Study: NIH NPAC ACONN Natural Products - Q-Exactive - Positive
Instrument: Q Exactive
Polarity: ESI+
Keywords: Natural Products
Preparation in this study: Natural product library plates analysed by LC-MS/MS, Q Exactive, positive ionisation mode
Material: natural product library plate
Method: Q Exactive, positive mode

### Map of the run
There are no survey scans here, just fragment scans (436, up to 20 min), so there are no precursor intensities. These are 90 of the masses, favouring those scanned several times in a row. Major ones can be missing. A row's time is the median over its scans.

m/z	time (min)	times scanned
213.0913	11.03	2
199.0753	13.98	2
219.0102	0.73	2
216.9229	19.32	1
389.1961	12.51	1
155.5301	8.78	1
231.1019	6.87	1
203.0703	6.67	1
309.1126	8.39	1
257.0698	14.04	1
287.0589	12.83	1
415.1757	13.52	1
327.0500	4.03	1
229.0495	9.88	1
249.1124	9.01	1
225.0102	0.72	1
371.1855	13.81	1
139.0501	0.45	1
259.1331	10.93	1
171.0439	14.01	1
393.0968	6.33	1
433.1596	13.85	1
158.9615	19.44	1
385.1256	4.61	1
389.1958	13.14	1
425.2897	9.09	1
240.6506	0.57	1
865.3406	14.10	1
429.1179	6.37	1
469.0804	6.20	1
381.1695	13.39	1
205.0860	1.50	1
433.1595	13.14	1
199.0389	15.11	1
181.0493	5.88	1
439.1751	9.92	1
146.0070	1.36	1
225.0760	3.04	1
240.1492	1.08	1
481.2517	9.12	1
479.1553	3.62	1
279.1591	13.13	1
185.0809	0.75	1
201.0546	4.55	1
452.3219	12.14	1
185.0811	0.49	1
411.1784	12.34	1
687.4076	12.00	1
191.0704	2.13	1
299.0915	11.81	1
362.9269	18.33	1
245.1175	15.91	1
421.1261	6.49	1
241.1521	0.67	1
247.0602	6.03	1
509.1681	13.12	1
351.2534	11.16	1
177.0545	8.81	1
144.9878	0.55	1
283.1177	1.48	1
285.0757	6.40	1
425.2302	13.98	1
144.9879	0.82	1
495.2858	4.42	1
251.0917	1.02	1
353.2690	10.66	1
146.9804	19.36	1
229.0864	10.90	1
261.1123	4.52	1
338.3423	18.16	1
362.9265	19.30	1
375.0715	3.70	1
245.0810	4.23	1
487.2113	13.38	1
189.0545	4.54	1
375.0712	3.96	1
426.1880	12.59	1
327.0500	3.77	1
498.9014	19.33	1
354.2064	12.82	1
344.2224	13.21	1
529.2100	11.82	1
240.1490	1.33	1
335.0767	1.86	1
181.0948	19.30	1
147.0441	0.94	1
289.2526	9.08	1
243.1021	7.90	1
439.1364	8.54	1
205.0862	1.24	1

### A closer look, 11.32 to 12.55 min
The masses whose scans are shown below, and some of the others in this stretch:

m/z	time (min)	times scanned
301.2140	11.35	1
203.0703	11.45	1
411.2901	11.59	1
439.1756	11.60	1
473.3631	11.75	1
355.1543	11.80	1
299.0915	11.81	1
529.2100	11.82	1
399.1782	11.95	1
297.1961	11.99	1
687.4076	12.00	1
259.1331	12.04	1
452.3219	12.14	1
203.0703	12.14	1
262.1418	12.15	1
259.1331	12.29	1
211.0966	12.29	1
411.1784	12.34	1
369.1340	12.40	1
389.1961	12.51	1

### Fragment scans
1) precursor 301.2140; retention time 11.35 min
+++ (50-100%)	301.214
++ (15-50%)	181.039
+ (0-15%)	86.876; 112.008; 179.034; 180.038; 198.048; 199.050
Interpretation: The ion is C18H30NaO2+. Another ion of the same compound would help confirm this.

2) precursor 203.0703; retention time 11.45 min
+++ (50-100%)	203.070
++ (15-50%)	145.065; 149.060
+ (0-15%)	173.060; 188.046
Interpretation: The ion is C12H11O3+. Confidence 1.00.
Peak formulas, by exact mass: 203.070 precursor; 173.060 C11H9O2+; 149.060 C9H9O2+; 145.065 C10H9O+

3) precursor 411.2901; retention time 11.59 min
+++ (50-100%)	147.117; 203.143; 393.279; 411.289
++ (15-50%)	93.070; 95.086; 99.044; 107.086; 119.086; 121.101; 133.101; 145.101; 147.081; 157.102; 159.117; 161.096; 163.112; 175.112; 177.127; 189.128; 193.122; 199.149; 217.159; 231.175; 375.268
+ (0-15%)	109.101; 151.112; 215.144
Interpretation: The ion is C27H39O3+. Confidence 0.99.
Peak formulas, by exact mass: 411.289 precursor; 393.279 C27H37O2+; 375.268 C27H35O+; 231.175 C16H23O+; 217.159 C15H21O+; 215.144 C15H19O+; 203.143 C14H19O+; 199.149 C15H19+; 193.122 C12H17O2+; 189.128 C13H17O+; 177.127 C12H17O+; 175.112 C12H15O+; 163.112 C11H15O+; 161.096 C11H13O+; 159.117 C12H15+; 157.102 C12H13+; 151.112 C10H15O+; 147.117 C11H15+; 147.081 C10H11O+; 145.101 C11H13+; 133.101 C10H13+; 121.101 C9H13+; 119.086 C9H11+; 109.101 C8H13+; 107.086 C8H11+; 99.044 C5H7O2+; 95.086 C7H11+; 93.070 C7H9+

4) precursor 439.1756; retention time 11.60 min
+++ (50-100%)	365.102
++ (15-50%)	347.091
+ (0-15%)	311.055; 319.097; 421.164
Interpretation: Likely formula C25H26O7 ([M+H]+, ion C25H27O7+). Confidence 0.94.
Peak formulas, by exact mass: 421.164 C25H25O6+; 365.102 C21H17O6+; 319.097 C20H15O4+; 311.055 C17H11O6+

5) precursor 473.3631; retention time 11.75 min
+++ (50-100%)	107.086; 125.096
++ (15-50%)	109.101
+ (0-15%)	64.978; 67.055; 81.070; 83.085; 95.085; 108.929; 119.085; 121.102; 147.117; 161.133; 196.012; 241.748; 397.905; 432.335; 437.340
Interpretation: The ion is C30H49O4+. Confidence 1.00.
Peak formulas, by exact mass: 437.340 C30H45O2+; 161.133 C12H17+; 147.117 C11H15+; 125.096 C8H13O+; 121.102 C9H13+; 119.085 C9H11+; 109.101 C8H13+; 107.086 C8H11+; 95.085 C7H11+; 83.085 C6H11+; 81.070 C6H9+; 67.055 C5H7+

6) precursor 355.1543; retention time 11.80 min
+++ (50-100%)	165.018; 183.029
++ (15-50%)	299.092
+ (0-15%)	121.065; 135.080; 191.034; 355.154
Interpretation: The ion is C21H23O5+. Confidence 1.00. Likely class: Flavonoids.
Structure candidates for C21H22O5 [M+H]+, most likely first: 4'-o-methyl-8-prenylnaringenin, COc1ccc(C2CC(=O)c3c(O)cc(O)c(CC=C(C)C)c3O2)cc1 0.12; COc1ccc(C2CC(=O)c3c(cc(O)c(CC=C(C)C)c3O)O2)cc1 0.06; other 0.82
Peak formulas, by exact mass: 355.154 precursor; 299.092 C17H15O5+; 191.034 C10H7O4+; 183.029 C8H7O5+; 165.018 C8H5O4+; 135.080 C9H11O+; 121.065 C8H9O+

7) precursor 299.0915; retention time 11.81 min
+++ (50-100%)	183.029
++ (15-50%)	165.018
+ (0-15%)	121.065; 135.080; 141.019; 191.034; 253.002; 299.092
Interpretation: The ion is C17H15O5+. Confidence 0.99. Likely class: Flavonoids.
Peak formulas, by exact mass: 299.092 precursor; 191.034 C10H7O4+; 183.029 C8H7O5+; 165.018 C8H5O4+; 141.019 C6H5O4+; 135.080 C9H11O+; 121.065 C8H9O+

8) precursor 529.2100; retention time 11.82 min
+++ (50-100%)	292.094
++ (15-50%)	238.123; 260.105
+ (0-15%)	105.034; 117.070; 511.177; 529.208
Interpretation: Asperphenamate, C32H30N2O4, [M+Na]+, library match (level 2). SMILES O=C(NC(COC(=O)C(Cc1ccccc1)NC(=O)c1ccccc1)Cc1ccccc1)c1ccccc1. Belongs to Carboxylic acids and derivatives.
Peak formulas, by exact mass: 529.208 precursor; 292.094 C16H15NNaO3+; 260.105 C16H15NNaO+; 238.123 C16H16NO+ (piece *CC(Cc1ccccc1)NC(=O)c1ccccc1); 117.070 C9H9+; 105.034 C7H5O+ benzoyl

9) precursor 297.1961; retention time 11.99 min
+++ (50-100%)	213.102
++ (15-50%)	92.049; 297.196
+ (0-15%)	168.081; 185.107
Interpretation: The ion is C19H25N2O+. Confidence 1.00.
Peak formulas, by exact mass: 297.196 precursor; 213.102 C13H13N2O+; 185.107 C12H13N2+; 168.081 C12H10N+; 92.049 C6H6N+

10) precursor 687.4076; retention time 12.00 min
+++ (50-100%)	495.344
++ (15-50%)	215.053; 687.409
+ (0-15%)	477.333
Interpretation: Tentative composition C37H60NaO10+. Confidence 0.89.
Structure candidates for C37H60O10 [M+Na]+, most likely first: CC(=O)OC1C(OC2CCC34CC35CCC3(C)C(C6(C)CCC(C(C)(C)O)O6)C(O)CC3(C)C5CC(O)C4C2(C)C)OCC(O)C1O 0.13; other 0.87
Peak formulas, by exact mass: 687.409 precursor; 495.344 C30H48NaO4+; 477.333 C30H46NaO3+; 215.053 C7H12NaO6+

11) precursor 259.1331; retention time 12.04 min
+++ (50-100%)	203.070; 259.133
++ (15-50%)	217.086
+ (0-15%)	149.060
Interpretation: Likely formula C16H18O3 ([M+H]+, ion C16H19O3+). Confidence 0.88.
Structure candidates for C16H18O3 [M+H]+, most likely first: 2-methoxy-5-methyl-3-(2-methylbut-3-en-2-yl)chromen-4-one, C=CC(C)(C)c1c(OC)oc2cccc(C)c2c1=O 0.12; other 0.88
Peak formulas, by exact mass: 259.133 precursor; 217.086 C13H13O3+; 203.070 C12H11O3+; 149.060 C9H9O2+

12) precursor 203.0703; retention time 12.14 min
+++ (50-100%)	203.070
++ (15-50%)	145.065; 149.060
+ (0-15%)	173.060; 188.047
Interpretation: The ion is C12H11O3+. Confidence 1.00.
Peak formulas, by exact mass: 203.070 precursor; 173.060 C11H9O2+; 149.060 C9H9O2+; 145.065 C10H9O+

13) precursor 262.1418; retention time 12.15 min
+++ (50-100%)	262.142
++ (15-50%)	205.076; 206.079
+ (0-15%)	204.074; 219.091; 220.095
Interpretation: Tentative composition C13H21NNaO3+. Confidence 0.66.
Peak formulas, by exact mass: 262.142 precursor; 220.095 C10H15NNaO3+; 206.079 C9H13NNaO3+

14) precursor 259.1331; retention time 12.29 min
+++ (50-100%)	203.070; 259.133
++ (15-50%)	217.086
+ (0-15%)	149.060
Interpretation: The ion is C16H19O3+. Confidence 1.00.
Peak formulas, by exact mass: 259.133 precursor; 217.086 C13H13O3+; 203.070 C12H11O3+; 149.060 C9H9O2+

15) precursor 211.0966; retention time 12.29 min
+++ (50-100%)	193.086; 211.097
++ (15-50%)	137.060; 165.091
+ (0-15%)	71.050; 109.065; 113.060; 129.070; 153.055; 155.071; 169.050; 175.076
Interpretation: Likely formula C11H14O4 ([M+H]+, ion C11H15O4+). Confidence 0.95.
Peak formulas, by exact mass: 211.097 precursor; 193.086 C11H13O3+; 175.076 C11H11O2+; 169.050 C8H9O4+; 165.091 C10H13O2+; 155.071 C8H11O3+; 153.055 C8H9O3+; 137.060 C8H9O2+; 129.070 C10H9+; 113.060 C6H9O2+; 109.065 C7H9O+; 71.050 C4H7O+

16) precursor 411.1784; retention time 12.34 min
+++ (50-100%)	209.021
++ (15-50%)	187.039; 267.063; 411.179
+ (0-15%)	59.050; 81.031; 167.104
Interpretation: Tentative composition C22H28NaO6+. Confidence 0.72.
Peak formulas, by exact mass: 411.179 precursor; 267.063 C14H12NaO4+; 209.021 C11H6NaO3+; 187.039 C11H7O3+; 167.104 C8H16NaO2+; 81.031 C3H6NaO+; 59.050 C3H7O+

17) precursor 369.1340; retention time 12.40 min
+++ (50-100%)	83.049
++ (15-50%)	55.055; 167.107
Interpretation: The ion is C21H21O6+. Confidence 1.00. Likely class: Coumarins and derivatives.
Peak formulas, by exact mass: 167.107 C10H15O2+; 83.049 C5H7O+; 55.055 C4H7+

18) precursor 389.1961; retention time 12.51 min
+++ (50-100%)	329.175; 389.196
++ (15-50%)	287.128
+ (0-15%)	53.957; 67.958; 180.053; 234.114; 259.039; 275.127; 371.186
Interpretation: The ion is C22H29O6+. Confidence 0.99. Likely class: Benzopyrans.
Peak formulas, by exact mass: 389.196 precursor; 371.186 C22H27O5+; 329.175 C20H25O4+; 287.128 C17H19O4+; 275.127 C16H19O4+

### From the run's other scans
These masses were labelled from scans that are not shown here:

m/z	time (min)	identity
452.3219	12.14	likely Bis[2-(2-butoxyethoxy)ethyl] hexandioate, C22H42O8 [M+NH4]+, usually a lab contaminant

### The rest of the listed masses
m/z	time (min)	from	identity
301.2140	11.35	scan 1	probably C18H30NaO2+
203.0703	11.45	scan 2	C12H11O3+
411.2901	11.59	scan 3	C27H39O3+
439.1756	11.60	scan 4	probably C25H26O7 [M+H]+
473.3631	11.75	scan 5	C30H49O4+
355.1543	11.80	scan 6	C21H23O5+
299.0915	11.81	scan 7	C17H15O5+
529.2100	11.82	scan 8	putatively Asperphenamate, C32H30N2O4 [M+Na]+
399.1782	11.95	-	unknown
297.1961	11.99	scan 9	C19H25N2O+
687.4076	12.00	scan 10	tentatively C37H60NaO10+
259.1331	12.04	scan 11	probably C16H18O3 [M+H]+
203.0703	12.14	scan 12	C12H11O3+
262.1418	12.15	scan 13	tentatively C13H21NNaO3+
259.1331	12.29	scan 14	C16H19O3+
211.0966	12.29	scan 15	probably C11H14O4 [M+H]+
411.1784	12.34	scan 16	tentatively C22H28NaO6+
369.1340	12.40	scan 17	C21H21O6+
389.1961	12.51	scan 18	C22H29O6+